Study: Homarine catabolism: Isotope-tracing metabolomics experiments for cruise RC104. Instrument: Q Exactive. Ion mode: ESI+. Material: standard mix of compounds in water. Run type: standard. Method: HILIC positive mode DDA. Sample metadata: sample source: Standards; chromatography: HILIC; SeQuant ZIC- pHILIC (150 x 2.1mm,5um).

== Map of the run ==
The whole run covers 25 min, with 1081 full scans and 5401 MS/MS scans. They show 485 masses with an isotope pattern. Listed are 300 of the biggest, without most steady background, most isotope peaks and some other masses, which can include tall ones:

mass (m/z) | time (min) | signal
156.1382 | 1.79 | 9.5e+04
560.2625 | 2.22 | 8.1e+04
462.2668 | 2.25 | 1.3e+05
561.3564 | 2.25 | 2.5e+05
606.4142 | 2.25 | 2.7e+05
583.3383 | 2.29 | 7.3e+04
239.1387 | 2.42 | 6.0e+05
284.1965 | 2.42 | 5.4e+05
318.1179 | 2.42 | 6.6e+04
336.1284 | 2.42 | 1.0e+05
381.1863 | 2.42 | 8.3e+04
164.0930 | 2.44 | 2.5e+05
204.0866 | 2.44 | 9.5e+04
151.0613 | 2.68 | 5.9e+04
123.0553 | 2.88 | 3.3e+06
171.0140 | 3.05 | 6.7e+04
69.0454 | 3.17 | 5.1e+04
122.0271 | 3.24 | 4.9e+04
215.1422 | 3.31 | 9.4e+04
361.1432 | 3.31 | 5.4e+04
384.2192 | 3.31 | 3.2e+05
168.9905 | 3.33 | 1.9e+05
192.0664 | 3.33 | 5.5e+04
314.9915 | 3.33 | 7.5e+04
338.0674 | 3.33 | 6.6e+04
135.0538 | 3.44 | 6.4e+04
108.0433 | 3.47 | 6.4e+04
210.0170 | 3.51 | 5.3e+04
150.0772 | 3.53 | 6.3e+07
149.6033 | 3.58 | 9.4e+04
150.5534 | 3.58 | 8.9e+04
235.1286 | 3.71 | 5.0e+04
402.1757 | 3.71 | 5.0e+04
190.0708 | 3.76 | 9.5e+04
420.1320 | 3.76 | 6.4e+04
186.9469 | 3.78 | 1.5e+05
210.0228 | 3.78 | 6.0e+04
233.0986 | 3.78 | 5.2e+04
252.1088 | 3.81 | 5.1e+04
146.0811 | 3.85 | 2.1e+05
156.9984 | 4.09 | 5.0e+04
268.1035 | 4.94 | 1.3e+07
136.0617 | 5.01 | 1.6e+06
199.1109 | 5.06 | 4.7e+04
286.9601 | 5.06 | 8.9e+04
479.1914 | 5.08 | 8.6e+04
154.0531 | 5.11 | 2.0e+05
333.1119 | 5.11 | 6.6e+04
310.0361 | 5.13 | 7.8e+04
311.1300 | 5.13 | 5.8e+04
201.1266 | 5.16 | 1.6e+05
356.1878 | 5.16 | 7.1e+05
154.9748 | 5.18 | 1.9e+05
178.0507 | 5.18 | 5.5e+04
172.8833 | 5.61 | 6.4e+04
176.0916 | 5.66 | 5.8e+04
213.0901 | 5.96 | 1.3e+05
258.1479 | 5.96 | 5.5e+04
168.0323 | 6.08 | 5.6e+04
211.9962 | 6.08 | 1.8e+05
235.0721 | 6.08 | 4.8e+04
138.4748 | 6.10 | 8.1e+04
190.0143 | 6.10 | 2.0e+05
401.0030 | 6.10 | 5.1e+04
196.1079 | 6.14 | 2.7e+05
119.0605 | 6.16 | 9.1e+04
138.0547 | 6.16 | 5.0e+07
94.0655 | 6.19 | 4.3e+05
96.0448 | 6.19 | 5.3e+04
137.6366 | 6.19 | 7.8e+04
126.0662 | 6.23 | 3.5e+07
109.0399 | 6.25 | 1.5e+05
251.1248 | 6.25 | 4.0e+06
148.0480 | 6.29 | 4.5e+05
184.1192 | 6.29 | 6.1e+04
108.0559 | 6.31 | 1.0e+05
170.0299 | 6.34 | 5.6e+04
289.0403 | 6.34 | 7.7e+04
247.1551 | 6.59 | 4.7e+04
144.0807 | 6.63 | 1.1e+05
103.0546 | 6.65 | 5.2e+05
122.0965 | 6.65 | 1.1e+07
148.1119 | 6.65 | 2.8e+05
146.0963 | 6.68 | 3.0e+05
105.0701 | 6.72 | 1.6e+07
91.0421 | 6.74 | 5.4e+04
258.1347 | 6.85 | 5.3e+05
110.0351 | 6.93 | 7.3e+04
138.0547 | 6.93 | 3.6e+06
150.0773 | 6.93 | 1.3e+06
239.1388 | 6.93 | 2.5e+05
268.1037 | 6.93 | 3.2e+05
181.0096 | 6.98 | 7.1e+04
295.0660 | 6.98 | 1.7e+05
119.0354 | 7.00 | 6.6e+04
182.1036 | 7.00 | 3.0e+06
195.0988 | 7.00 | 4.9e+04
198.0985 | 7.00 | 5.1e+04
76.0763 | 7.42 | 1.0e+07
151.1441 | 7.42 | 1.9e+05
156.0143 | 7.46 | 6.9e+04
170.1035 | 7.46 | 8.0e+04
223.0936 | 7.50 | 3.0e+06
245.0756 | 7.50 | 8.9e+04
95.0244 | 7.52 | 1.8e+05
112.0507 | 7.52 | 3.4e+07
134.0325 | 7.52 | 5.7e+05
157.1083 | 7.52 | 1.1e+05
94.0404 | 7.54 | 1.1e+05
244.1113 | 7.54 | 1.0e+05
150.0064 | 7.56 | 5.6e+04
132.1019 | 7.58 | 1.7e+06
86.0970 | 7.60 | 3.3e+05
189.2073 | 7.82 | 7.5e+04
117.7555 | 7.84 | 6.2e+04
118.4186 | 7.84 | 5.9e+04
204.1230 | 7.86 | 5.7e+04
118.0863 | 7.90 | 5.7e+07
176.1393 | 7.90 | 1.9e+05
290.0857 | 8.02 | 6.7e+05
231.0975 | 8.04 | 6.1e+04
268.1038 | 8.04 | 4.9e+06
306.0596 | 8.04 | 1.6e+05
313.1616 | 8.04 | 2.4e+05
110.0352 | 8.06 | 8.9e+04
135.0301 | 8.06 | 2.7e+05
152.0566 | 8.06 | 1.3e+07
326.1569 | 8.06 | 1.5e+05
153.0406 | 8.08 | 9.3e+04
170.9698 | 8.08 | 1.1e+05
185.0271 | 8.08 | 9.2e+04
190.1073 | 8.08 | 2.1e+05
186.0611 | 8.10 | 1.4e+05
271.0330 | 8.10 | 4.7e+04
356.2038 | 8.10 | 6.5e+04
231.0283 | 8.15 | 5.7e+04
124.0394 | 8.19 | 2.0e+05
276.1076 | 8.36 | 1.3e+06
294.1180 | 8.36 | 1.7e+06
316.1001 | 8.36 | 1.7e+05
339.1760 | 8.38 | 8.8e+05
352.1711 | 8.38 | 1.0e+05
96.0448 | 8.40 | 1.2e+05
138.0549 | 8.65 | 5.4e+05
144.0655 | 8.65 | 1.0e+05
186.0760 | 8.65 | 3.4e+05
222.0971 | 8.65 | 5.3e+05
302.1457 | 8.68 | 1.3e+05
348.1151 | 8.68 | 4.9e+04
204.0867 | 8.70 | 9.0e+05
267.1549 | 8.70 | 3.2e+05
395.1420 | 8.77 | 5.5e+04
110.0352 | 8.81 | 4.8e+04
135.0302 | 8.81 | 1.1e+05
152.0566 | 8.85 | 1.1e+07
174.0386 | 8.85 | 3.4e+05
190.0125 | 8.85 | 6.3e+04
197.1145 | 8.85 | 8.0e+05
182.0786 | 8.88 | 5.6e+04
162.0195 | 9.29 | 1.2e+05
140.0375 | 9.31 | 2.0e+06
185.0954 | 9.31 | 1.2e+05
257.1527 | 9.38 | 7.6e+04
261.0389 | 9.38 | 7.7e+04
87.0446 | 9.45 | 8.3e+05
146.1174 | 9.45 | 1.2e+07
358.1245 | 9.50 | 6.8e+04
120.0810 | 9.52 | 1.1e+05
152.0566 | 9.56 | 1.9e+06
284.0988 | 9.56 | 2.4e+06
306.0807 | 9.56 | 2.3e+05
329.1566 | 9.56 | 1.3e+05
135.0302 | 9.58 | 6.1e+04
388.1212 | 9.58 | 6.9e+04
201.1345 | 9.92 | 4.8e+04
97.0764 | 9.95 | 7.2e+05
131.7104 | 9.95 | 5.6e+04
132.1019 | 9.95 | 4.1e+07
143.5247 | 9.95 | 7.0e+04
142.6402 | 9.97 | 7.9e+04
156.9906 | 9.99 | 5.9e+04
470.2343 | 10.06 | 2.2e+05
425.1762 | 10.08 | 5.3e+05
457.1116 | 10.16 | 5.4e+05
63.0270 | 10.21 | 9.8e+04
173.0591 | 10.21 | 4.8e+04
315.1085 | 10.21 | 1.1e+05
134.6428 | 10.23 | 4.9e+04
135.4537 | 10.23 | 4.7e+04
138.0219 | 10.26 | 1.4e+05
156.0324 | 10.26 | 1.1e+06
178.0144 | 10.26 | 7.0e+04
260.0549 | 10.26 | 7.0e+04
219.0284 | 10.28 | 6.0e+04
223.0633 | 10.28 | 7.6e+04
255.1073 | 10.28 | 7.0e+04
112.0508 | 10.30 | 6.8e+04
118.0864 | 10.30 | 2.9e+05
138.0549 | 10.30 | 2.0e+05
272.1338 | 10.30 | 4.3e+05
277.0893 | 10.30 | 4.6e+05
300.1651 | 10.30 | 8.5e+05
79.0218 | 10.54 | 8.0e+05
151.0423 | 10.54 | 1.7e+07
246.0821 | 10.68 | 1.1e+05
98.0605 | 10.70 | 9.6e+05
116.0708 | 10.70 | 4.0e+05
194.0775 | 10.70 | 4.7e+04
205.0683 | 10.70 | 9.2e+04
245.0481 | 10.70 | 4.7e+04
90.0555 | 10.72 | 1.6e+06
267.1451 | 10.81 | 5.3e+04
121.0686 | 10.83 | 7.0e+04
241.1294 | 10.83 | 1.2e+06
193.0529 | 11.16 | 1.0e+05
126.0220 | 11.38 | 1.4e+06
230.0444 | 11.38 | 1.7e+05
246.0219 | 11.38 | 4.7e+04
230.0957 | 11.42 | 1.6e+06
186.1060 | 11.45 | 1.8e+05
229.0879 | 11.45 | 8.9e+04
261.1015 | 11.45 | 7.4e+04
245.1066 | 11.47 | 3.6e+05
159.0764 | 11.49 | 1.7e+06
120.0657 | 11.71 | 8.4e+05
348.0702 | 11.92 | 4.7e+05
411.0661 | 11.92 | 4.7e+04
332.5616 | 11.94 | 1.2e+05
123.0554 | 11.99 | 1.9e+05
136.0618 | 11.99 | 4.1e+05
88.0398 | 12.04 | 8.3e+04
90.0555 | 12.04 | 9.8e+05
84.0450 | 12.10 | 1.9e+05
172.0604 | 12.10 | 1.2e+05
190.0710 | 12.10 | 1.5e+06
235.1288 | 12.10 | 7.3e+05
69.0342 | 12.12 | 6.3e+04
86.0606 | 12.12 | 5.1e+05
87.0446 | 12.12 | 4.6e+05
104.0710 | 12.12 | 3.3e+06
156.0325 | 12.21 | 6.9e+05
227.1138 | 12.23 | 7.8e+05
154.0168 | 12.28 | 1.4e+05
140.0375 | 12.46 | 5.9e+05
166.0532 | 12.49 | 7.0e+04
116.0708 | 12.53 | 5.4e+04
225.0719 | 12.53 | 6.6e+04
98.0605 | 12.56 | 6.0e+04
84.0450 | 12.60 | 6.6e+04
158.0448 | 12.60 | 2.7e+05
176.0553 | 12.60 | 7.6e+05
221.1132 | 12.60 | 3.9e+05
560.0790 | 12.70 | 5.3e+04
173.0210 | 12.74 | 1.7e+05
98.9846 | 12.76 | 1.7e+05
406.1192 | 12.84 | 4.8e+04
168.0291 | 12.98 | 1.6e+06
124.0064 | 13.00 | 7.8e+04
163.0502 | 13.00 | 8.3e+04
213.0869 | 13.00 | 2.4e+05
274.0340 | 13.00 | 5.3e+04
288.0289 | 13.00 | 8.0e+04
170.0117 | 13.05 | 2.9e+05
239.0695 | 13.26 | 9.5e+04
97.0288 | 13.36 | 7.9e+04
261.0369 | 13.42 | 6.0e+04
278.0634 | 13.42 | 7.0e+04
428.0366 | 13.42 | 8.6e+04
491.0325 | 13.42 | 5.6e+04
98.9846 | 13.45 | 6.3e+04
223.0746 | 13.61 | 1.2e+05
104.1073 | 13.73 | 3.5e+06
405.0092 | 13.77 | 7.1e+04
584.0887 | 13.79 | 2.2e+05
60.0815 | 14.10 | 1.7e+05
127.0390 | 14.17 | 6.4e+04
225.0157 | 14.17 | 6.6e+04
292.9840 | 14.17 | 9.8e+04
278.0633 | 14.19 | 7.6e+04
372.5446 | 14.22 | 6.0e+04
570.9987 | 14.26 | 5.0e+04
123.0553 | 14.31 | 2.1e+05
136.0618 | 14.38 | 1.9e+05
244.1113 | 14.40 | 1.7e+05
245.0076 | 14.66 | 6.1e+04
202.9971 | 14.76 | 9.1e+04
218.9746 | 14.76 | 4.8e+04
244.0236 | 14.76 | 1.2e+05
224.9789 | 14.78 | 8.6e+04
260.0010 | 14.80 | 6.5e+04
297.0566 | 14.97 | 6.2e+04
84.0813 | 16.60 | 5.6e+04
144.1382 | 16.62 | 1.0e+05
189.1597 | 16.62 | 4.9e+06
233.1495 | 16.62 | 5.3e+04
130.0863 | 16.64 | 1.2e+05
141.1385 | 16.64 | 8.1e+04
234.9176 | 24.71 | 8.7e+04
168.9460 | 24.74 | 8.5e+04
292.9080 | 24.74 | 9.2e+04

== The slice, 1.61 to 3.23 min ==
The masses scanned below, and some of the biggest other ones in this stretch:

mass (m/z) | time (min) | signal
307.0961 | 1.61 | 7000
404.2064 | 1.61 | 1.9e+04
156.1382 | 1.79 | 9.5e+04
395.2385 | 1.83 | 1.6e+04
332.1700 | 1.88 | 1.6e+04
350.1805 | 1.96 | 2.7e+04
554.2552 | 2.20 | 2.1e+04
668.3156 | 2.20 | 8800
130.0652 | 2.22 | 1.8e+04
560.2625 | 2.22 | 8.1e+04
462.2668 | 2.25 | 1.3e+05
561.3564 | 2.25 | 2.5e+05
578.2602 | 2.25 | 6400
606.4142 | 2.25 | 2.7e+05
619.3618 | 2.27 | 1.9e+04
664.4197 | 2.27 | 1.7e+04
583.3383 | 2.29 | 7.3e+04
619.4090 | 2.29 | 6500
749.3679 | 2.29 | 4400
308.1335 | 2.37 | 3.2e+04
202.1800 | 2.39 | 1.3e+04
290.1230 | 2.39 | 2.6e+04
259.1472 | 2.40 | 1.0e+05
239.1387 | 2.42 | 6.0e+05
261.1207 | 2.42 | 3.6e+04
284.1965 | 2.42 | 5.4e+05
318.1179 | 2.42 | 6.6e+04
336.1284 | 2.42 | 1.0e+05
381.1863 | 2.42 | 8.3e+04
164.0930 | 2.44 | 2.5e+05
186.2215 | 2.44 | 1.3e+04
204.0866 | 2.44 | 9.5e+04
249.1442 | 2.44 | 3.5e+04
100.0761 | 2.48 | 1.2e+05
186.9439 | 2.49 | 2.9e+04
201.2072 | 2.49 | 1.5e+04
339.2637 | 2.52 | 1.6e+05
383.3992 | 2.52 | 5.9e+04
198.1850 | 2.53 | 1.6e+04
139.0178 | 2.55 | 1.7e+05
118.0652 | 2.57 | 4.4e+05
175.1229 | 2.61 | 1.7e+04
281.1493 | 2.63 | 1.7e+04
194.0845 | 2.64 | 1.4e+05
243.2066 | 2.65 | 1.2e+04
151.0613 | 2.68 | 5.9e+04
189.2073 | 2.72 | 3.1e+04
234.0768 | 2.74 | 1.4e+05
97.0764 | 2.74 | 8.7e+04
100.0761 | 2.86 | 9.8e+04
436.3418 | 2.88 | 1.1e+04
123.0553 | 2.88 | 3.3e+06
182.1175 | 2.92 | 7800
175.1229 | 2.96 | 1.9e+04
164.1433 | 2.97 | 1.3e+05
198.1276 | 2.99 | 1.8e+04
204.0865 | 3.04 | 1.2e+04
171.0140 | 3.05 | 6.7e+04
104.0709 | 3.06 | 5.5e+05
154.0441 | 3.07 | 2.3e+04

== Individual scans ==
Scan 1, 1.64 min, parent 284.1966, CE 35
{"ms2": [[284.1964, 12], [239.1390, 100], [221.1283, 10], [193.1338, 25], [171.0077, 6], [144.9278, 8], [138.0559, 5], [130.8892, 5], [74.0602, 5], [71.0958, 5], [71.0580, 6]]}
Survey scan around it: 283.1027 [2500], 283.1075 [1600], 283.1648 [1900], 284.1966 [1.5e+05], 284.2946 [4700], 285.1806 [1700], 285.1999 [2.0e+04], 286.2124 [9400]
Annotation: Ion formula probably C14H26N3O3+. (p = 0.86)

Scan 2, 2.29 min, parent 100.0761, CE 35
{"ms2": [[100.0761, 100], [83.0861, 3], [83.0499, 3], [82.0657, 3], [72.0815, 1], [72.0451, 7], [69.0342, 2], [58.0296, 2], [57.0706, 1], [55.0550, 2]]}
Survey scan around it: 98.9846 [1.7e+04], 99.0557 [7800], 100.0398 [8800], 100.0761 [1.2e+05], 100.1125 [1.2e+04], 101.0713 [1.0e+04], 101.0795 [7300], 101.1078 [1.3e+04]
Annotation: Neutral losses: NH3 to 83.0499, H2O to 82.0657, C2H4 to 72.0451, C3H6 to 58.0296. Small ions: 82.0657 C5H8N+.

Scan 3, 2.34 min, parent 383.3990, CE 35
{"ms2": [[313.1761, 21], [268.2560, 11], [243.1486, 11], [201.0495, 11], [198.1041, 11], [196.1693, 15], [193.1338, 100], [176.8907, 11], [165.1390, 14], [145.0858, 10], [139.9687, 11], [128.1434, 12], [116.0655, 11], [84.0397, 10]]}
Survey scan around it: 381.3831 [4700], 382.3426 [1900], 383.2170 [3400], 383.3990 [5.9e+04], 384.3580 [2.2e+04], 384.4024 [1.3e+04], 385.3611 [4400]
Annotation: Tentative formulas, best first: C24H51N2O+, score 0.14. Small ions: 165.1390 C10H17N2+, 128.1434 C8H18N+.

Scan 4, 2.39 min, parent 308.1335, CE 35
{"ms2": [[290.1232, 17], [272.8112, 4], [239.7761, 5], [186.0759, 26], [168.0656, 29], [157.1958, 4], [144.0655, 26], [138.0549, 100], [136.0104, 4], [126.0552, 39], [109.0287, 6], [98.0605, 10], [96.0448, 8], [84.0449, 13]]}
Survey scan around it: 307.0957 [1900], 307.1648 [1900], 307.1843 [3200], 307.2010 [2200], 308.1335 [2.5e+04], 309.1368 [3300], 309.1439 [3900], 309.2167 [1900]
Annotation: Assigned product ions: 186.0759 C8H12NO4+, 168.0656 C8H10NO3+, 138.0549 C7H8NO2+, 126.0552 C6H8NO2+. C12H22NO8+; most likely C12H21NO8 as [M+H]+. No structure assigned. (p = 0.98). Class: Organooxygen compounds.
Chance of each structure for C12H21NO8 [M+H]+: COC1OC(CO)C(O)C(OC(C)C(=O)O)C1NC(C)=O 47%; not listed 53%

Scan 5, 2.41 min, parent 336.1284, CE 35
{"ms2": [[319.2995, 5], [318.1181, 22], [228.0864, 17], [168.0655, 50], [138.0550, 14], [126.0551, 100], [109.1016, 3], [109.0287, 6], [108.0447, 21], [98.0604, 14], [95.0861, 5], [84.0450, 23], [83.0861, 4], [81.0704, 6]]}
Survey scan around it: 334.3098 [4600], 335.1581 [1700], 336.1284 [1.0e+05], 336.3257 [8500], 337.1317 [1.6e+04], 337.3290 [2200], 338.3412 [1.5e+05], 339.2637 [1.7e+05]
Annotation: Composition C13H22NO9+; not identified further. (p = 0.99) Class: Organooxygen compounds.

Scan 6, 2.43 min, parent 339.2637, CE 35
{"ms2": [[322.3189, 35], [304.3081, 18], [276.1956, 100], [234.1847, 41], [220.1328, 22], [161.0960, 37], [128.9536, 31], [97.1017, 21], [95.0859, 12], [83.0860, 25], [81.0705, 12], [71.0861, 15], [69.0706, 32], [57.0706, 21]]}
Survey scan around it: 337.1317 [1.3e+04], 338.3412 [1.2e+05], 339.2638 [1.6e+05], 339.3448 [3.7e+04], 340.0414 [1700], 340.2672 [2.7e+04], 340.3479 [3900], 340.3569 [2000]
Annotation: Small ions: 97.1017 C7H13+, 95.0859 C7H11+, 83.0860 C6H11+, 81.0705 C6H9+, 71.0861 C5H11+.

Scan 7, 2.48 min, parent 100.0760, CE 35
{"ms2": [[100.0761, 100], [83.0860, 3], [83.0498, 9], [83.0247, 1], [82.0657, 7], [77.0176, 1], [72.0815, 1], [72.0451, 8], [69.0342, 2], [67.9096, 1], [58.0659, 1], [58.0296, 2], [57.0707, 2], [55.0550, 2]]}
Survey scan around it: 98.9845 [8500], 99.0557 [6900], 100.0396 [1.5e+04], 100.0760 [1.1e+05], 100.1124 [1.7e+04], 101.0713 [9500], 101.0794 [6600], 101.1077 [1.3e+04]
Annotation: C5H10NO+; most likely C5H9NO as [M+H]+. No structure assigned. (p = 0.87).
Chance of each structure for C5H9NO [M+H]+: Butyl isocyanate, CCCCN=C=O 16%; 4-ethylazetidin-2-one, CCC1CC(=O)N1 7%; not listed 77%

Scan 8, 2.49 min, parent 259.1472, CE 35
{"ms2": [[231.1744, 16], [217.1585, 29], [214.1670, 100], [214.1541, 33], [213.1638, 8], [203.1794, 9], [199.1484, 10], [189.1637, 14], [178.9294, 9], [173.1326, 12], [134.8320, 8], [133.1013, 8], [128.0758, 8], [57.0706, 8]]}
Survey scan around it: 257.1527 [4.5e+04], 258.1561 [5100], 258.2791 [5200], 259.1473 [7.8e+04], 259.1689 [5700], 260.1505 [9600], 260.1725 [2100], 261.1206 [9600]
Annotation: Small ions: 133.1013 C10H13+.

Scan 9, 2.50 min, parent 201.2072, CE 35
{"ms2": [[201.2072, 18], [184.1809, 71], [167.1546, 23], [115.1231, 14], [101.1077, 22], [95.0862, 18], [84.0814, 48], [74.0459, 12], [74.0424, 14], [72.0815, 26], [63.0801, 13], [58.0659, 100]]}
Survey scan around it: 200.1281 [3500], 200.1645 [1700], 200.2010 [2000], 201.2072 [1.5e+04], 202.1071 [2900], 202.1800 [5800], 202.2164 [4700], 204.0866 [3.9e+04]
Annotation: C10H25N4+; most likely C10H24N4 as [M+H]+. No structure assigned. (p = 0.98).
Chance of each structure for C10H24N4 [M+H]+: Cyclam, C1CNCCNCCCNCCNC1 30%; 3-[4-(3-aminopropyl)piperazin-1-yl]propan-1-amine, NCCCN1CCN(CCCN)CC1 12%; not listed 58%

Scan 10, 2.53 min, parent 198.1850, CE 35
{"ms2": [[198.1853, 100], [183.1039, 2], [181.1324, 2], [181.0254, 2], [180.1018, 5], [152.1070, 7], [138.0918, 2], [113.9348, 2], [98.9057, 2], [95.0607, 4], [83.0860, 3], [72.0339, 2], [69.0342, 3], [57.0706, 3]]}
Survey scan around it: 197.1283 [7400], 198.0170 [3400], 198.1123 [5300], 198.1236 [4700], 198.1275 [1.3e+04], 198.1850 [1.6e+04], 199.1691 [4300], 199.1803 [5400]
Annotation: Composition C12H24NO+; not identified further. A better scan would help confirm this. The spectrum may be mixed.

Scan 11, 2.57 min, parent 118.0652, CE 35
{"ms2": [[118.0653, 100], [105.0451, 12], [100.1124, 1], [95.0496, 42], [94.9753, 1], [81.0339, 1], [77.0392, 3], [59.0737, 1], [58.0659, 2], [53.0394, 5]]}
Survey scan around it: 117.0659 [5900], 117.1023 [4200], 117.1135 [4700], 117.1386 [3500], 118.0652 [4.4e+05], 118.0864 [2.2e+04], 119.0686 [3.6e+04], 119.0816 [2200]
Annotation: Fragment formulas: 77.0392 C6H5+, 53.0394 C4H5+. Ion formula probably C8H8N+.

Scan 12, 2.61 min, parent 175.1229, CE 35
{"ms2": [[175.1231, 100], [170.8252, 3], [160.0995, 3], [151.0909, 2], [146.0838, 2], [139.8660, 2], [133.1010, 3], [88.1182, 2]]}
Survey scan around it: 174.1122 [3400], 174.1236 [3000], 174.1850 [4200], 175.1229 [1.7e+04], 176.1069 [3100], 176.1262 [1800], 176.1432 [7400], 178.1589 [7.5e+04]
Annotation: Ion formula probably C11H15N2+.

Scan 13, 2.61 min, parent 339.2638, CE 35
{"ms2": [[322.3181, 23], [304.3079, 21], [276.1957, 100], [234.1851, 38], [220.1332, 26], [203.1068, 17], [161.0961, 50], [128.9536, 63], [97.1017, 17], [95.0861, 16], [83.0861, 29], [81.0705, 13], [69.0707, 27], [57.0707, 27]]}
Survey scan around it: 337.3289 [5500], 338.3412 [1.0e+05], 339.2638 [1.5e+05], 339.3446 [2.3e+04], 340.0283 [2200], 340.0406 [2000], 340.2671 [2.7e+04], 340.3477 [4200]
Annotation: Small ions: 97.1017 C7H13+, 95.0861 C7H11+, 83.0861 C6H11+, 81.0705 C6H9+.

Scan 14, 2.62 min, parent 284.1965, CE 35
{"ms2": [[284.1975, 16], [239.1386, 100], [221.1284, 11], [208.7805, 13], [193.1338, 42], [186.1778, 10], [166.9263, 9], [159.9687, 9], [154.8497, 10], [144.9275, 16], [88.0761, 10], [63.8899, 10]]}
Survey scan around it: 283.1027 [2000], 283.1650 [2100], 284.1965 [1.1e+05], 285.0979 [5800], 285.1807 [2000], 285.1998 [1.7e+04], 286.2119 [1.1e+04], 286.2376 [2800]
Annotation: Ion formula probably C14H26N3O3+. (p = 0.86)

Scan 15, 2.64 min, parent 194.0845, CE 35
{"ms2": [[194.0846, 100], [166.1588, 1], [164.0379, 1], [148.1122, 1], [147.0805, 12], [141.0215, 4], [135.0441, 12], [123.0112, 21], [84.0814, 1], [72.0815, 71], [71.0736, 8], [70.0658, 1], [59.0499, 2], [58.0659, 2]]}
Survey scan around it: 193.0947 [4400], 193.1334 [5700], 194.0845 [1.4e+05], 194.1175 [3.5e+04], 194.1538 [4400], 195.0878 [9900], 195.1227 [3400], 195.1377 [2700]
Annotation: Ion formula probably C7H16NO3S+. (p = 0.77)

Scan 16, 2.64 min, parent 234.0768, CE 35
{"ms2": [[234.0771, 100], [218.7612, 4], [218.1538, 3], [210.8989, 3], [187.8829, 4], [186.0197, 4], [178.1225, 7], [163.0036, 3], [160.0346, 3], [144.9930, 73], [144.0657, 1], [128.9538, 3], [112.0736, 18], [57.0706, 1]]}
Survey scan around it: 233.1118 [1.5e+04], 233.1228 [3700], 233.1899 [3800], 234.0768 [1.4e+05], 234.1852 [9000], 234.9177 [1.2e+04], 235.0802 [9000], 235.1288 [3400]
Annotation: Tentatively C[N+](C)(CCO)CCCS(=O)(=O)[O-] (C7H17NO4S, [M+Na]+). (p = 0.54).
Chance of each structure for C7H17NO4S [M+Na]+: C[N+](C)(CCO)CCCS(=O)(=O)[O-] 54%; not listed 46%

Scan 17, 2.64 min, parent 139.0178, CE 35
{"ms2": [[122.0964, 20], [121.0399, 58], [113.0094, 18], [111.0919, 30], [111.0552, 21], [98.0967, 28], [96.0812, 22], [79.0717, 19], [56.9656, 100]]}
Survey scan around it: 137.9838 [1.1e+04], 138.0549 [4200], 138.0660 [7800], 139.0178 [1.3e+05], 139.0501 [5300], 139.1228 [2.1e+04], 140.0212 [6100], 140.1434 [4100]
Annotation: Reads as calcium adduct ion (CaC4H7N2O+). A better scan would help confirm this. (p = 0.90)

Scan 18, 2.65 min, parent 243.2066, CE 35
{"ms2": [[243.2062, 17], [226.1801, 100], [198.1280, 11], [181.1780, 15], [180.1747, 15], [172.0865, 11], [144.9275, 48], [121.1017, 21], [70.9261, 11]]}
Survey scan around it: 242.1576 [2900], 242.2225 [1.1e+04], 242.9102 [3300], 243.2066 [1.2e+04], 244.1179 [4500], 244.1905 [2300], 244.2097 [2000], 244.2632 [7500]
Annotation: Ion formula probably C13H27N2O2+. (p = 0.86)

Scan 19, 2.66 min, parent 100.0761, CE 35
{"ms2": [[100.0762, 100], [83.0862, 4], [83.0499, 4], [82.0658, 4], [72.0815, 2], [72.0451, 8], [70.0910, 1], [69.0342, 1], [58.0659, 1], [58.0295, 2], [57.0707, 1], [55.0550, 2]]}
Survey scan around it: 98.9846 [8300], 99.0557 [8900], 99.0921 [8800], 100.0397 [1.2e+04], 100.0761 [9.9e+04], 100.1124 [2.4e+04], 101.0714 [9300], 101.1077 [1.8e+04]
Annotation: C5H10NO+; most likely C5H9NO as [M+H]+. No structure assigned. (p = 0.88).
Chance of each structure for C5H9NO [M+H]+: Butyl isocyanate, CCCCN=C=O 17%; 4-ethylazetidin-2-one, CCC1CC(=O)N1 7%; not listed 76%

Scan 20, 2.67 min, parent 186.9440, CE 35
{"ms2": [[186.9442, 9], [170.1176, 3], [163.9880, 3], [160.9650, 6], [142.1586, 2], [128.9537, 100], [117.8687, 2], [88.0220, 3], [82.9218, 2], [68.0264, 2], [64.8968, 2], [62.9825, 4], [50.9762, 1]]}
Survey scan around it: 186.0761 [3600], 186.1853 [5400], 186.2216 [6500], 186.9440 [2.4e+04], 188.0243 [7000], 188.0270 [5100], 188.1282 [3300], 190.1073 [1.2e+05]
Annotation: Reads as inorganic or metal-containing ion. (p = 0.80)

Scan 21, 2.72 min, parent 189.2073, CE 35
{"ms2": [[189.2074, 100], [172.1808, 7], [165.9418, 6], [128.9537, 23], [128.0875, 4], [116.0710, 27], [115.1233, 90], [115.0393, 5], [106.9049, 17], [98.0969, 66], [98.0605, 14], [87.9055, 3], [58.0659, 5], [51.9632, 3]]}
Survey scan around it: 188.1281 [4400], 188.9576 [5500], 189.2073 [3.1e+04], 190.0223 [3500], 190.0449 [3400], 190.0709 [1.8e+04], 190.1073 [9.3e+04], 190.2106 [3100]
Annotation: Fragment formulas: 172.1808 C9H22N3+, 115.1233 C6H15N2+, 98.0969 C6H12N+. Tentatively NCCCNCCCNCCCN or a related isomer (C9H24N4, [M+H]+). (p = 0.51).
Chance of each structure for C9H24N4 [M+H]+: NCCCNCCCNCCCN 46%; not listed 54%

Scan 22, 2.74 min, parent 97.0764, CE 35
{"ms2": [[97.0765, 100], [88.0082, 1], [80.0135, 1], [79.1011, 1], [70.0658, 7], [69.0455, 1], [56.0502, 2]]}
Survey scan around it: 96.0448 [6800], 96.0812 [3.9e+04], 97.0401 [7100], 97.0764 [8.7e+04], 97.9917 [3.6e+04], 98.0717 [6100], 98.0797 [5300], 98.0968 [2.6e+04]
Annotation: Composition C5H9N2+; not identified further. (p = 1.00)

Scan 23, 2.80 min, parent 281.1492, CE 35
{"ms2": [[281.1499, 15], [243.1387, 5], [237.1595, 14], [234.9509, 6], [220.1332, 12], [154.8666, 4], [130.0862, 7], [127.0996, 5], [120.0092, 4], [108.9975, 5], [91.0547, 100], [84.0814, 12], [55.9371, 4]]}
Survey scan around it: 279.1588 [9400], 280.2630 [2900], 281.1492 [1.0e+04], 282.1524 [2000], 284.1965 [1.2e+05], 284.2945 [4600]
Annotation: Peaks explained: 237.1595 C13H21N2O2+, 220.1332 C13H18NO2+, 91.0547 C7H7+. C14H21N2O4+; most likely C14H20N2O4 as [M+H]+. No structure assigned. (p = 0.98).
Chance of each structure for C14H20N2O4 [M+H]+: Z-Lys-OH, NCCCCC(NC(=O)OCc1ccccc1)C(=O)O 19%; N6-(Benzyloxycarbonyl)-lysine(ZLys), NC(CCCCNC(=O)OCc1ccccc1)C(=O)O 10%; not listed 71%

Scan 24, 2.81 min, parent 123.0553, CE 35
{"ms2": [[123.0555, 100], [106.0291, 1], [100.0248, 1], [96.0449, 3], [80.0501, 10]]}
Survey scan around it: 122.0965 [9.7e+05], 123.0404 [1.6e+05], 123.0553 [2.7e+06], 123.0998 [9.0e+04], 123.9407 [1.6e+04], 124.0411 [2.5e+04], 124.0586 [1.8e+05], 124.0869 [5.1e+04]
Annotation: Likely Nicotinamide, NC(=O)c1cccnc1 (C6H6N2O, [M+H]+). (p = 0.87).
Chance of each structure for C6H6N2O [M+H]+: Nicotinamide, NC(=O)c1cccnc1 87%; not listed 13%

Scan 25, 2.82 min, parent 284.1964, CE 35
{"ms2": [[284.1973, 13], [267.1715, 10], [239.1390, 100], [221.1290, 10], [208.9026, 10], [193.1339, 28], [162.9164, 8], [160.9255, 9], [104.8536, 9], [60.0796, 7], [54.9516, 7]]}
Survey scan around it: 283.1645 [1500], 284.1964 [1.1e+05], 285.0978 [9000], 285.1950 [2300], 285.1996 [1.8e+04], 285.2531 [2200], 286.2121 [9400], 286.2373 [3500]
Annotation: Ion formula probably C14H26N3O3+. (p = 0.86)

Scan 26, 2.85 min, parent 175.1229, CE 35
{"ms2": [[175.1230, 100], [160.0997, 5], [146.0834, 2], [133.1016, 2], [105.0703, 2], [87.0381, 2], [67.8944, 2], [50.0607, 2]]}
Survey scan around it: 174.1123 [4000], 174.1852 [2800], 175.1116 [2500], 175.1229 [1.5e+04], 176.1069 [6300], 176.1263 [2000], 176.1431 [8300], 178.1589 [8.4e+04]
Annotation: Assigned product ions: 133.1016 C10H13+, 105.0703 C8H9+. C11H15N2+; most likely C11H14N2 as [M+H]+. No structure assigned. (p = 0.86)

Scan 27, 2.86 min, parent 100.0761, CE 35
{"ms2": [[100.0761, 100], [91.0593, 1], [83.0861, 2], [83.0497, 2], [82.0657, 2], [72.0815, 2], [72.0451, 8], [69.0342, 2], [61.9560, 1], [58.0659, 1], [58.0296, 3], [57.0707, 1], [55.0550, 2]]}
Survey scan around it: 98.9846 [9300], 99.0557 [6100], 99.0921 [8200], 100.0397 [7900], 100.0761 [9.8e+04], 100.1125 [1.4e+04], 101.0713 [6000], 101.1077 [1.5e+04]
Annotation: Peaks explained: 72.0451 C3H6NO+, 58.0296 C2H4NO+. C5H10NO+; most likely C5H9NO as [M+H]+. No structure assigned. (p = 0.88).
Chance of each structure for C5H9NO [M+H]+: Butyl isocyanate, CCCCN=C=O 17%; 4-ethylazetidin-2-one, CCC1CC(=O)N1 7%; not listed 76%

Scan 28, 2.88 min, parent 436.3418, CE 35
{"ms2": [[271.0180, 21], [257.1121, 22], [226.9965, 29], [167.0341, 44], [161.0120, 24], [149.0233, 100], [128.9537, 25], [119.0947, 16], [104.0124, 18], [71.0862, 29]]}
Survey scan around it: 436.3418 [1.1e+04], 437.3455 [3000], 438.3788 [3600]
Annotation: Tentatively Diisononyl phthalate, CC(C)CCCCCCOC(=O)c1ccccc1C(=O)OCCCCCCC(C)C or a related isomer (C26H42O4, [M+NH4]+). (p = 0.53)

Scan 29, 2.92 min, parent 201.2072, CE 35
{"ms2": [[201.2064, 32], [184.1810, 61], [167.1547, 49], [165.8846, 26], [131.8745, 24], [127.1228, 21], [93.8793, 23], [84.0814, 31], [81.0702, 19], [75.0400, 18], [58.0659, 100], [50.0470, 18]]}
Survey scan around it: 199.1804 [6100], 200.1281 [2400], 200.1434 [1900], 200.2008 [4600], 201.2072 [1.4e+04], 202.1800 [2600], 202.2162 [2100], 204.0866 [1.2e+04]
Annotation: C10H25N4+; most likely C10H24N4 as [M+H]+. No structure assigned. (p = 0.83).
Chance of each structure for C10H24N4 [M+H]+: 3-[4-(3-aminopropyl)piperazin-1-yl]propan-1-amine, NCCCN1CCN(CCCN)CC1 29%; Cyclam, C1CNCCNCCCNCCNC1 13%; N,N'-bis(3-aminopropyl)but-2-ene-1,4-diamine, NCCCNCC=CCNCCCN 5%; not listed 53%

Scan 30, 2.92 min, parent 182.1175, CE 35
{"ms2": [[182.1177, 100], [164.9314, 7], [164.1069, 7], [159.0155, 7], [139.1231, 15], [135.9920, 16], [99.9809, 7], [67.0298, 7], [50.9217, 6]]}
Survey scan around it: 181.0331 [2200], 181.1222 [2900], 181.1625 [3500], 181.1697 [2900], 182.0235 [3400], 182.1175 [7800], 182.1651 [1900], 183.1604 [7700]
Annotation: C10H16NO2+; most likely C10H15NO2 as [M+H]+. No structure assigned.

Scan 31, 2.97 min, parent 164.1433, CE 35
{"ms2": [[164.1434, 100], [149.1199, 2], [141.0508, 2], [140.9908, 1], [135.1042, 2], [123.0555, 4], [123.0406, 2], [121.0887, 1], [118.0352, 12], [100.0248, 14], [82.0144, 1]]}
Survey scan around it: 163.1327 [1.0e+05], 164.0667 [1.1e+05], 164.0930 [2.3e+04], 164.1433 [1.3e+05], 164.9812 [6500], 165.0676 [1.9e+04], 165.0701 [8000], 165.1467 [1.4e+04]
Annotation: Ion formula probably C11H18N+. This spectrum alone may not be enough to confirm it. The spectrum may be mixed.

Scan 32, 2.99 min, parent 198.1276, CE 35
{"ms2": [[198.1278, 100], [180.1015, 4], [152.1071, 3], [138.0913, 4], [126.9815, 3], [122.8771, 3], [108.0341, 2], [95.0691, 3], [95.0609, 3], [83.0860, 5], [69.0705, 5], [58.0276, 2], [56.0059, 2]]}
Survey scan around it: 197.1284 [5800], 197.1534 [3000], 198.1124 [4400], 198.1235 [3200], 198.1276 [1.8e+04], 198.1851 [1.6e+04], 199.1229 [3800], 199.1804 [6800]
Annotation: Ion formula probably C14H16N+. The spectrum may be mixed.

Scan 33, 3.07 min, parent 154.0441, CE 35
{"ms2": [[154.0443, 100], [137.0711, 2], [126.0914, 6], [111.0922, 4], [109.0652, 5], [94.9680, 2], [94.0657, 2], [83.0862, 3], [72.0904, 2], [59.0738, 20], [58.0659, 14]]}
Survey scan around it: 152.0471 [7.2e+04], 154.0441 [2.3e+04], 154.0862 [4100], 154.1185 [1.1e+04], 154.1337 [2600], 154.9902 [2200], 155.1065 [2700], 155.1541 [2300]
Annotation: Small ions: 109.0652 C7H9O+, 94.0657 C6H8N+. The spectrum may be mixed.

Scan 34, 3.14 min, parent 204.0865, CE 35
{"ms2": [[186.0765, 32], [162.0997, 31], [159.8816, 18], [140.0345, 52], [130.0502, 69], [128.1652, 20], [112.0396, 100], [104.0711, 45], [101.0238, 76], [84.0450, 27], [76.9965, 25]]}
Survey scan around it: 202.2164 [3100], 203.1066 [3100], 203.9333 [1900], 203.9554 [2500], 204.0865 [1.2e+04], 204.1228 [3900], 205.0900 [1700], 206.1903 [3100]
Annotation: Tentatively 4-[(2-ethoxy-2-oxoethyl)amino]-4-oxobutanoic acid, CCOC(=O)CNC(=O)CCC(=O)O or a related isomer (C8H13NO5, [M+H]+). (p = 0.50). Class: Carboxylic acids and derivatives.
Chance of each structure for C8H13NO5 [M+H]+: 4-[(2-ethoxy-2-oxoethyl)amino]-4-oxobutanoic acid, CCOC(=O)CNC(=O)CCC(=O)O 33%; not listed 67%

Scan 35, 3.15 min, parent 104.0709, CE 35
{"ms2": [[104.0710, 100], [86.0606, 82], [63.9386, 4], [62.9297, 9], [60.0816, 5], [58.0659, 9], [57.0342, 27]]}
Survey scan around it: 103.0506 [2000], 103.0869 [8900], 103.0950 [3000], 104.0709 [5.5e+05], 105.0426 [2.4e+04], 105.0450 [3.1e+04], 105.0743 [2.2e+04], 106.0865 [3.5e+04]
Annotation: Composition C4H10NO2+; not identified further. May be an in-source fragment. (p = 1.00)

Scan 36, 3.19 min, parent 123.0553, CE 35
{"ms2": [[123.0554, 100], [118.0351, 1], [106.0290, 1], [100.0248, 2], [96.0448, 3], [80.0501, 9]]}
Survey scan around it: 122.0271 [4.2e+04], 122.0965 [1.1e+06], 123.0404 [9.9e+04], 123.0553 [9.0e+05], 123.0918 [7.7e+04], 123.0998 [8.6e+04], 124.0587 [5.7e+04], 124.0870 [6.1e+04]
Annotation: Nicotinamide, NC(=O)c1cccnc1; C6H6N2O, [M+H]+. No standard was run. (p = 0.90).
Chance of each structure for C6H6N2O [M+H]+: Nicotinamide, NC(=O)c1cccnc1 90%; Isonicotinamide, NC(=O)c1ccncc1 4%; not listed 6%

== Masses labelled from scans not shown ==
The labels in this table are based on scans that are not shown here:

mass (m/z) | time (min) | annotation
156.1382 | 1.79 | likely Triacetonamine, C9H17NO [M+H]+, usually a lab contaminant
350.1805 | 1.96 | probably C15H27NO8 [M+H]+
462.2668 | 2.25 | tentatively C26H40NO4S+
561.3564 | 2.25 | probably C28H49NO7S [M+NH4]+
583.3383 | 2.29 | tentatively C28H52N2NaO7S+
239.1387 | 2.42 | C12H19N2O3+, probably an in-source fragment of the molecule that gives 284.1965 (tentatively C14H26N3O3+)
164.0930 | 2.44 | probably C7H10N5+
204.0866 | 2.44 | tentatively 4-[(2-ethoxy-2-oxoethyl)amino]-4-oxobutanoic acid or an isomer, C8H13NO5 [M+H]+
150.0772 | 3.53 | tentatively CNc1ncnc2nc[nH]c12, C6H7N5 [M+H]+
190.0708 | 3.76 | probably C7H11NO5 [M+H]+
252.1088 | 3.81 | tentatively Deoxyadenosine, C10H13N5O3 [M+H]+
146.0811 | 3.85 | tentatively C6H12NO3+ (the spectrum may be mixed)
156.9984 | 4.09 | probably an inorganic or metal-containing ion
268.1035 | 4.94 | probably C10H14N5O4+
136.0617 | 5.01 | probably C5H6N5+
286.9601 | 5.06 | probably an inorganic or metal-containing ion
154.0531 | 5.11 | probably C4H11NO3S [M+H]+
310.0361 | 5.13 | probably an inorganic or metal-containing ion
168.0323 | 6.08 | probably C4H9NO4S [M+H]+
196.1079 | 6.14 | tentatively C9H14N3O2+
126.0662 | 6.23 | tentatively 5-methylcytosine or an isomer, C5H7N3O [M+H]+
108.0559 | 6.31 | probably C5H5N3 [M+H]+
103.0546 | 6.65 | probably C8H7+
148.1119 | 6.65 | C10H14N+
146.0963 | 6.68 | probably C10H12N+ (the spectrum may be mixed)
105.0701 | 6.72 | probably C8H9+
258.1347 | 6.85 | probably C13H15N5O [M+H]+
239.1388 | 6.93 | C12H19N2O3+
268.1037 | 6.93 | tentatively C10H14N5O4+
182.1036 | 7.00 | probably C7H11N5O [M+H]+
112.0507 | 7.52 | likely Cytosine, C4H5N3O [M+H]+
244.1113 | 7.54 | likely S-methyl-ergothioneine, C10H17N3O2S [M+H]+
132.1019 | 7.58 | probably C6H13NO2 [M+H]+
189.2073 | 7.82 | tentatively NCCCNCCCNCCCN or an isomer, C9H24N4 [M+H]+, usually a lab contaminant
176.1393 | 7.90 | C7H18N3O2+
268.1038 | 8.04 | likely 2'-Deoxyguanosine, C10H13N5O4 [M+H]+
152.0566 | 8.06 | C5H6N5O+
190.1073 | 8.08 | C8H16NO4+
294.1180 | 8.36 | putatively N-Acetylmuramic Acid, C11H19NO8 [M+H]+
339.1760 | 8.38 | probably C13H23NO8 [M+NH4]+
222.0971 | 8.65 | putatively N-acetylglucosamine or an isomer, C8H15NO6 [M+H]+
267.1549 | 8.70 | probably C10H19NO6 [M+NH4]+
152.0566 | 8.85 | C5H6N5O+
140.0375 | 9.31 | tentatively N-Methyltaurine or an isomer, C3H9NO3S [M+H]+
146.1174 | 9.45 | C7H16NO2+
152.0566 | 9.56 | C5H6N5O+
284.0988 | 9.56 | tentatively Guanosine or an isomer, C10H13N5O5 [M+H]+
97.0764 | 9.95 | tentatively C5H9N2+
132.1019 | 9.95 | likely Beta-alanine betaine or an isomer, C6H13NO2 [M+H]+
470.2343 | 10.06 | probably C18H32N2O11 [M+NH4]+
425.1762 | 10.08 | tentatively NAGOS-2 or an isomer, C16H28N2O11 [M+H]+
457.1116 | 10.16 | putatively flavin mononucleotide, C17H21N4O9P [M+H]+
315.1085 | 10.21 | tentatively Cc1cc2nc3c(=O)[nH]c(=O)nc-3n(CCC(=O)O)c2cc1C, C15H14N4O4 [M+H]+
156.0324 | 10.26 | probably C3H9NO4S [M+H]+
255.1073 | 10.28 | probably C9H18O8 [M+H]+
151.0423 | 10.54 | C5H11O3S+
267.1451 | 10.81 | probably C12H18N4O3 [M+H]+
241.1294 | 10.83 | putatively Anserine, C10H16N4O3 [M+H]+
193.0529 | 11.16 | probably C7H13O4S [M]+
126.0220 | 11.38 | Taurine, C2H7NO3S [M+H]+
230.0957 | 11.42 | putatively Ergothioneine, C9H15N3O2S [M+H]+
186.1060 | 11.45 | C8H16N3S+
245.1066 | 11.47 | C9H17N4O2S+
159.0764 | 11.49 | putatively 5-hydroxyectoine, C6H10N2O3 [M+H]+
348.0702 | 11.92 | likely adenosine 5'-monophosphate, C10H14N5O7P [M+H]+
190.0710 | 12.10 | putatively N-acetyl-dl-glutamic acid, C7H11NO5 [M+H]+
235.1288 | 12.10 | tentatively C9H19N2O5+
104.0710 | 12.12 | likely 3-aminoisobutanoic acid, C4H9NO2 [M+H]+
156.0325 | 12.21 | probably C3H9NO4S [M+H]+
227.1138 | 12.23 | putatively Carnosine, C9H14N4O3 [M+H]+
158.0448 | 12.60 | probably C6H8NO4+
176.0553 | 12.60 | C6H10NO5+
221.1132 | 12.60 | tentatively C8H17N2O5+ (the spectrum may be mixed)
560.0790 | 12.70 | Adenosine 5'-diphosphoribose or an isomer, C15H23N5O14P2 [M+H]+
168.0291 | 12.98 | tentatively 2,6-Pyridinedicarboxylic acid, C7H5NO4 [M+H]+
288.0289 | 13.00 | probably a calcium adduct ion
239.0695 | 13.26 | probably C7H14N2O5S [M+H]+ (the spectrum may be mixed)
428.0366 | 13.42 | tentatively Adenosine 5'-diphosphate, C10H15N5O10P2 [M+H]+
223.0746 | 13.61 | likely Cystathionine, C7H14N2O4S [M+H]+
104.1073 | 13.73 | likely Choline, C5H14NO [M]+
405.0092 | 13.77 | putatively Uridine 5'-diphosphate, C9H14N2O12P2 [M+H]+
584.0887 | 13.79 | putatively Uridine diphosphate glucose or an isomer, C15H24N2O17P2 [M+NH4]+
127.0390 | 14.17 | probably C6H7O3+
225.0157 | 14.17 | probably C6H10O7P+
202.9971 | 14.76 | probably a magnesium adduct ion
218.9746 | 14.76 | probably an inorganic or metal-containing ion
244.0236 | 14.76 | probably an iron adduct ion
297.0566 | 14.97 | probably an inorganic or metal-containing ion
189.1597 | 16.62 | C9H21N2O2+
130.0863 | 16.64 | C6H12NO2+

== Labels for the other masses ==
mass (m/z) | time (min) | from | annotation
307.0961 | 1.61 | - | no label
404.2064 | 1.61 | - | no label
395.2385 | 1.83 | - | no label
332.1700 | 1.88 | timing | probably [M+H-H2O]+ of the molecule that gives 350.1805 (C15H27NO8)
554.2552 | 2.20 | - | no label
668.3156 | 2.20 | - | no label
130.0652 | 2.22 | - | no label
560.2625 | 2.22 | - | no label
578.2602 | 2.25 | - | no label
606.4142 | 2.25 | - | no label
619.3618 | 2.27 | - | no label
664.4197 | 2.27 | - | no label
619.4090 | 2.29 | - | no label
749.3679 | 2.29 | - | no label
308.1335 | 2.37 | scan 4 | probably C12H21NO8 [M+H]+
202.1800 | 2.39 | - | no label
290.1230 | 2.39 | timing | probably [M+H-H2O]+ of the molecule that gives 308.1335 (C12H21NO8)
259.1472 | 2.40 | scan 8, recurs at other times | no label (perhaps background, or a peak's tail)
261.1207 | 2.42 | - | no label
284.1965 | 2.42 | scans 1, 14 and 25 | tentatively C14H26N3O3+
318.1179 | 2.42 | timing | probably an in-source fragment of the molecule that gives 336.1284 (C13H22NO9+)
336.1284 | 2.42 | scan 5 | C13H22NO9+
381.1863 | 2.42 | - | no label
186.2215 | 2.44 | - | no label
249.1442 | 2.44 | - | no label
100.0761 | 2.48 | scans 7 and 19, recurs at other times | probably C5H9NO [M+H]+ (perhaps background, or a peak's tail)
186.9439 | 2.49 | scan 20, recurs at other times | probably an inorganic or metal-containing ion (perhaps background, or a peak's tail)
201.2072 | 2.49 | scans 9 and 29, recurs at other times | probably C10H24N4 [M+H]+ (perhaps background, or a peak's tail)
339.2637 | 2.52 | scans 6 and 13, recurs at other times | no label (perhaps background, or a peak's tail)
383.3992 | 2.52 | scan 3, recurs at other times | no label (perhaps background, or a peak's tail)
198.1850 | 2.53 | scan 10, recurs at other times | probably C12H24NO+ (the spectrum may be mixed) (perhaps background, or a peak's tail)
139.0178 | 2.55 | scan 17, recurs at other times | probably a calcium adduct ion (perhaps background, or a peak's tail)
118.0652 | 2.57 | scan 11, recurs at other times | tentatively C8H8N+ (perhaps background, or a peak's tail)
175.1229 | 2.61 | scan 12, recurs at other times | tentatively C11H15N2+ (perhaps background, or a peak's tail)
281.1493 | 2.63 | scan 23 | probably C14H20N2O4 [M+H]+
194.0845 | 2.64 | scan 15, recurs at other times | tentatively C7H16NO3S+ (perhaps background, or a peak's tail)
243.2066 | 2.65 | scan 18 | tentatively C13H27N2O2+
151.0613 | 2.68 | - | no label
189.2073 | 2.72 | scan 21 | tentatively NCCCNCCCNCCCN or an isomer, C9H24N4 [M+H]+, usually a lab contaminant
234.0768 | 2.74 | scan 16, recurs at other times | tentatively C[N+](C)(CCO)CCCS(=O)(=O)[O-], C7H17NO4S [M+Na]+, usually a lab contaminant (perhaps background, or a peak's tail)
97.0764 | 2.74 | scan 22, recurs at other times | C5H9N2+ (perhaps background, or a peak's tail)
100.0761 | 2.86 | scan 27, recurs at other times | probably C5H9NO [M+H]+ (perhaps background, or a peak's tail)
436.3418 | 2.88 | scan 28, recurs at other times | tentatively Diisononyl phthalate or an isomer, C26H42O4 [M+NH4]+, usually a lab contaminant (perhaps background, or a peak's tail)
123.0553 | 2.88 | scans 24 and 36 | likely Nicotinamide, C6H6N2O [M+H]+
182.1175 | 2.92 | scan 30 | probably C10H15NO2 [M+H]+
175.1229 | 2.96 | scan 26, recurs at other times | probably C11H14N2 [M+H]+ (perhaps background, or a peak's tail)
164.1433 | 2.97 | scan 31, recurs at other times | tentatively C11H18N+ (the spectrum may be mixed) (perhaps background, or a peak's tail)
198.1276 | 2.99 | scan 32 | tentatively C14H16N+ (the spectrum may be mixed)
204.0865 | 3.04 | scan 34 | tentatively 4-[(2-ethoxy-2-oxoethyl)amino]-4-oxobutanoic acid or an isomer, C8H13NO5 [M+H]+
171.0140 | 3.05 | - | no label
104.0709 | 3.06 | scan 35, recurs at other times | C4H10NO2+ (perhaps background, or a peak's tail)
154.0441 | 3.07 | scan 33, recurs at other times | no label (perhaps background, or a peak's tail)
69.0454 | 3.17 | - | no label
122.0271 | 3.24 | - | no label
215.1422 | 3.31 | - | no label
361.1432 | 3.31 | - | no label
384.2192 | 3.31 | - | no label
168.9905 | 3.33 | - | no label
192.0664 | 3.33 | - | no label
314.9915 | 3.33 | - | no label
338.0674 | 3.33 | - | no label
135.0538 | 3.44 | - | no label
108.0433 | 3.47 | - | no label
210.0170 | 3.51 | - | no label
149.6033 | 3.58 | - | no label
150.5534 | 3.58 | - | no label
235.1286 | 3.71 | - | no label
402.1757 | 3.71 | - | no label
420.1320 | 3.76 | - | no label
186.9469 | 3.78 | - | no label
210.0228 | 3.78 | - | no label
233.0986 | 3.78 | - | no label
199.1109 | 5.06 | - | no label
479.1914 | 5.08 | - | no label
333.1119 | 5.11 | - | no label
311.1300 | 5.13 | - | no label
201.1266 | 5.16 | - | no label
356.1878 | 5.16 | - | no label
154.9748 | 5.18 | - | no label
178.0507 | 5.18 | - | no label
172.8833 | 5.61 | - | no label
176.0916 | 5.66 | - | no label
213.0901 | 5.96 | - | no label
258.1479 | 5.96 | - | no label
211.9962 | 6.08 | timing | probably [M+2Na-H]+ of the molecule that gives 168.0323 (C4H9NO4S)
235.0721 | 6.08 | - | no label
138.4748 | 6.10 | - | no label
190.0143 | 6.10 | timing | probably [M+Na]+ of the molecule that gives 168.0323 (C4H9NO4S)
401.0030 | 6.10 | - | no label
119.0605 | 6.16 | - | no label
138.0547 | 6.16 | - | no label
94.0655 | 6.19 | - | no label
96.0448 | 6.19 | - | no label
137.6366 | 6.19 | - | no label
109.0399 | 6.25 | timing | probably [M+H-NH3]+ of the molecule that gives 126.0662 (tentatively 5-methylcytosine or an isomer)
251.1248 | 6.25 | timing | probably [2M+H]+ of the molecule that gives 126.0662 (tentatively 5-methylcytosine or an isomer)
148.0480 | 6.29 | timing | probably [M+Na]+ of the molecule that gives 126.0662 (tentatively 5-methylcytosine or an isomer)
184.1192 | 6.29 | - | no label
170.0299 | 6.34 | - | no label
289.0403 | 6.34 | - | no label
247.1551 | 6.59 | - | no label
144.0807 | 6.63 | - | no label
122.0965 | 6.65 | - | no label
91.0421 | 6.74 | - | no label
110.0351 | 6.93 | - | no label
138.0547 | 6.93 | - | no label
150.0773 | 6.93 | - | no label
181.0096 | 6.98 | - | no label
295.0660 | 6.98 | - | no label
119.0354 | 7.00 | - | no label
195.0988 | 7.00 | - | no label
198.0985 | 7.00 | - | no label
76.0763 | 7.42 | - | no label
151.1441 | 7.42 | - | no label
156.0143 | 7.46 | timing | probably [M+2Na-H]+ of the molecule that gives 112.0507 (likely Cytosine)
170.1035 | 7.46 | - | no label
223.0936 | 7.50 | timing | probably [2M+H]+ of the molecule that gives 112.0507 (likely Cytosine)
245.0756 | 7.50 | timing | probably [2M+Na]+ of the molecule that gives 112.0507 (likely Cytosine)
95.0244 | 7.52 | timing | probably [M+H-NH3]+ of the molecule that gives 112.0507 (likely Cytosine)
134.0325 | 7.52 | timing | probably [M+Na]+ of the molecule that gives 112.0507 (likely Cytosine)
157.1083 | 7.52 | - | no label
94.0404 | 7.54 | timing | probably [M+H-H2O]+ of the molecule that gives 112.0507 (likely Cytosine)
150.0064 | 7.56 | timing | probably [M+K]+ of the molecule that gives 112.0507 (likely Cytosine)
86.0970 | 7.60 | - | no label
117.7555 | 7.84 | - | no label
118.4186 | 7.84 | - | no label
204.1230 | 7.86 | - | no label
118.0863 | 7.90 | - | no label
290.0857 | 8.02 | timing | probably [M+Na]+ of the molecule that gives 268.1038 (likely 2'-Deoxyguanosine)
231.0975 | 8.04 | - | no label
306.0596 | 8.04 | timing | probably [M+K]+ of the molecule that gives 268.1038 (likely 2'-Deoxyguanosine)
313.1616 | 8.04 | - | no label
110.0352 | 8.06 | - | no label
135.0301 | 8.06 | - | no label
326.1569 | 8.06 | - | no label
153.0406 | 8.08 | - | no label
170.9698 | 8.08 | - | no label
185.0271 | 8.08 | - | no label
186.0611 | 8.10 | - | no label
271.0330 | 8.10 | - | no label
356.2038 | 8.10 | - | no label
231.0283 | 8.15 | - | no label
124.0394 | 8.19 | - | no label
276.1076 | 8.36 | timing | probably [M+H-H2O]+ of the molecule that gives 294.1180 (putatively N-Acetylmuramic Acid)
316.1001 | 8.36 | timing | probably [M+Na]+ of the molecule that gives 294.1180 (putatively N-Acetylmuramic Acid)
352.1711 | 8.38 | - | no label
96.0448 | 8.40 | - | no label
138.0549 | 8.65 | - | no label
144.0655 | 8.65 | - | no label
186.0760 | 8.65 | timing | probably [M+H-2H2O]+ of the molecule that gives 222.0971 (putatively N-acetylglucosamine or an isomer)
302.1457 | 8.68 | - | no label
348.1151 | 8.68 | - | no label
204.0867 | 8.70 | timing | probably [M+H-H2O]+ of the molecule that gives 222.0971 (putatively N-acetylglucosamine or an isomer)
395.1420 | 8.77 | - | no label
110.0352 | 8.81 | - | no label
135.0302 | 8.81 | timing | probably [M+H-NH3]+ of the molecule that gives 152.0566 (C5H5N5O)
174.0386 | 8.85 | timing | probably [M+Na]+ of the molecule that gives 152.0566 (C5H5N5O)
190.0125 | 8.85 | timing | probably [M+K]+ of the molecule that gives 152.0566 (C5H5N5O)
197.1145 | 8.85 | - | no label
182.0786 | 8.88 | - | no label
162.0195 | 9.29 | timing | probably [M+Na]+ of the molecule that gives 140.0375 (tentatively N-Methyltaurine or an isomer)
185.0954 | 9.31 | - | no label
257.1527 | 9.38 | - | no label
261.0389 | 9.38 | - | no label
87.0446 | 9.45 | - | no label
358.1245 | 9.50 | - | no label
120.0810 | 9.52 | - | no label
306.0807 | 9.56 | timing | probably [M+Na]+ of the molecule that gives 284.0988 (tentatively Guanosine or an isomer)
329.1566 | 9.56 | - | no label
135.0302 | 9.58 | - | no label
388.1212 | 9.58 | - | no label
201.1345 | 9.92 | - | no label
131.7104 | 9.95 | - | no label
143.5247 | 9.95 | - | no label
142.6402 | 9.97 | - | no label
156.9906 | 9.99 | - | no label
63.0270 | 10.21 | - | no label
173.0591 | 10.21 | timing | probably [M+NH4]+ of the molecule that gives 156.0324 (C3H9NO4S)
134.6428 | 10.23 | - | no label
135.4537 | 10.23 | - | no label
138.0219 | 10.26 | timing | probably [M+H-H2O]+ of the molecule that gives 156.0324 (C3H9NO4S)
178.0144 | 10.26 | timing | probably [M+Na]+ of the molecule that gives 156.0324 (C3H9NO4S)
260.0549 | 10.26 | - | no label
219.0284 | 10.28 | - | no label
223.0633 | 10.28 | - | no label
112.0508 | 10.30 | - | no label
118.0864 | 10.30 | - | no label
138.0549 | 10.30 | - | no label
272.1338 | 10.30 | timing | probably [M+NH4]+ of the molecule that gives 255.1073 (C9H18O8)
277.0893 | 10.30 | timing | probably [M+Na]+ of the molecule that gives 255.1073 (C9H18O8)
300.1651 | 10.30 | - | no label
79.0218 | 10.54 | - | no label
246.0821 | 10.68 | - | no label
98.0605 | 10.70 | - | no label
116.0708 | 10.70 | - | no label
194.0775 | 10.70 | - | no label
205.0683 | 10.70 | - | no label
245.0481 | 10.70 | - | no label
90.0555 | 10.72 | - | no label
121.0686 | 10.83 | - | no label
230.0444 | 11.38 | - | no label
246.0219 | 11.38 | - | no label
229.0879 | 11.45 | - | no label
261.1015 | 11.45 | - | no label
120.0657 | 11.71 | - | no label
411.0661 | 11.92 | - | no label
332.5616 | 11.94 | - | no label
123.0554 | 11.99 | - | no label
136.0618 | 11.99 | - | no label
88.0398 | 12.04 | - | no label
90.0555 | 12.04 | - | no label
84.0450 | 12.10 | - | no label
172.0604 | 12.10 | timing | probably [M+H-H2O]+ of the molecule that gives 190.0710 (putatively N-acetyl-dl-glutamic acid)
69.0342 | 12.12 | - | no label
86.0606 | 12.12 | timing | probably [M+H-H2O]+ of the molecule that gives 104.0710 (likely 3-aminoisobutanoic acid)
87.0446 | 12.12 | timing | probably [M+H-NH3]+ of the molecule that gives 104.0710 (likely 3-aminoisobutanoic acid)
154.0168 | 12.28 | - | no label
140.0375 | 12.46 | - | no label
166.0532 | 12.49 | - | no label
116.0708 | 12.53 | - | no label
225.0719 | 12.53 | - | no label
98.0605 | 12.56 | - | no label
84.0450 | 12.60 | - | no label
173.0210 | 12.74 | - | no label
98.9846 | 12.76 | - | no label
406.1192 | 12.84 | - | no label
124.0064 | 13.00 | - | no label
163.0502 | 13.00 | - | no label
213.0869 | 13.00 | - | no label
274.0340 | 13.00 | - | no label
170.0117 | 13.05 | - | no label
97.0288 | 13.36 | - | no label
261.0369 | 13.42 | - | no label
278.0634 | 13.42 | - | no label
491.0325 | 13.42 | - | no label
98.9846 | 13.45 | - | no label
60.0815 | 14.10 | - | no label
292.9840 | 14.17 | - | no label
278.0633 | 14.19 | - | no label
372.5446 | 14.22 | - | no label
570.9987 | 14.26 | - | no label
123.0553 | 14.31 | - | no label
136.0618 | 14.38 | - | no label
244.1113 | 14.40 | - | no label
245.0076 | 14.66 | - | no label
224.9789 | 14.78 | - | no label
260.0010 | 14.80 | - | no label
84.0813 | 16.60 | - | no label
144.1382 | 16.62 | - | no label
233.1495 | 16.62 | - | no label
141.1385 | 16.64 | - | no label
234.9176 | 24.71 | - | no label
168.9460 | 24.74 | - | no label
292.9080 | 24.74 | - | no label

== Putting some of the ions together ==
- At 1.96 min, 2 masses probably come from one molecule, C15H27NO8: 350.1805 [M+H]+ and 332.1700 [M+H-H2O]+.
- At 2.37 min, 2 masses probably come from one molecule, C12H21NO8: 308.1335 [M+H]+ and 290.1230 [M+H-H2O]+.
- At 6.08 min, 3 masses probably come from one molecule, C4H9NO4S: 168.0323 [M+H]+, 190.0143 [M+Na]+ and 211.9962 [M+2Na-H]+.
- At 6.23 min, 4 masses probably come from one molecule, tentatively 5-methylcytosine or an isomer (C5H7N3O): 126.0662 [M+H]+, 148.0480 [M+Na]+, 251.1248 [2M+H]+ and 109.0399 [M+H-NH3]+.
- At 7.52 min, 8 masses probably come from one molecule, likely Cytosine (C4H5N3O): 112.0507 [M+H]+, 134.0325 [M+Na]+, 150.0064 [M+K]+, 94.0404 [M+H-H2O]+, 156.0143 [M+2Na-H]+, 223.0936 [2M+H]+, 245.0756 [2M+Na]+ and 95.0244 [M+H-NH3]+.
- At 8.04 min, 3 masses probably come from one molecule, likely 2'-Deoxyguanosine (C10H13N5O4): 268.1038 [M+H]+, 290.0857 [M+Na]+ and 306.0596 [M+K]+.
- At 8.36 min, 3 masses probably come from one molecule, putatively N-Acetylmuramic Acid (C11H19NO8): 294.1180 [M+H]+, 316.1001 [M+Na]+ and 276.1076 [M+H-H2O]+.
- At 8.65 min, 3 masses probably come from one molecule, putatively N-acetylglucosamine or an isomer (C8H15NO6): 222.0971 [M+H]+, 204.0867 [M+H-H2O]+ and 186.0760 [M+H-2H2O]+.
- At 8.85 min, 4 masses probably come from one molecule, C5H5N5O: 152.0566 [M+H]+, 174.0386 [M+Na]+, 190.0125 [M+K]+ and 135.0302 [M+H-NH3]+.
- At 9.31 min, 2 masses probably come from one molecule, tentatively N-Methyltaurine or an isomer (C3H9NO3S): 140.0375 [M+H]+ and 162.0195 [M+Na]+.
- At 9.56 min, 2 masses probably come from one molecule, tentatively Guanosine or an isomer (C10H13N5O5): 284.0988 [M+H]+ and 306.0807 [M+Na]+.
- At 10.26 min, 4 masses probably come from one molecule, C3H9NO4S: 156.0324 [M+H]+, 178.0144 [M+Na]+, 173.0591 [M+NH4]+ and 138.0219 [M+H-H2O]+.
- At 10.28 min, 3 masses probably come from one molecule, C9H18O8: 255.1073 [M+H]+, 277.0893 [M+Na]+ and 272.1338 [M+NH4]+.
- At 12.10 min, 2 masses probably come from one molecule, putatively N-acetyl-dl-glutamic acid (C7H11NO5): 190.0710 [M+H]+ and 172.0604 [M+H-H2O]+.
- At 12.12 min, 3 masses probably come from one molecule, likely 3-aminoisobutanoic acid (C4H9NO2): 104.0710 [M+H]+, 86.0606 [M+H-H2O]+ and 87.0446 [M+H-NH3]+.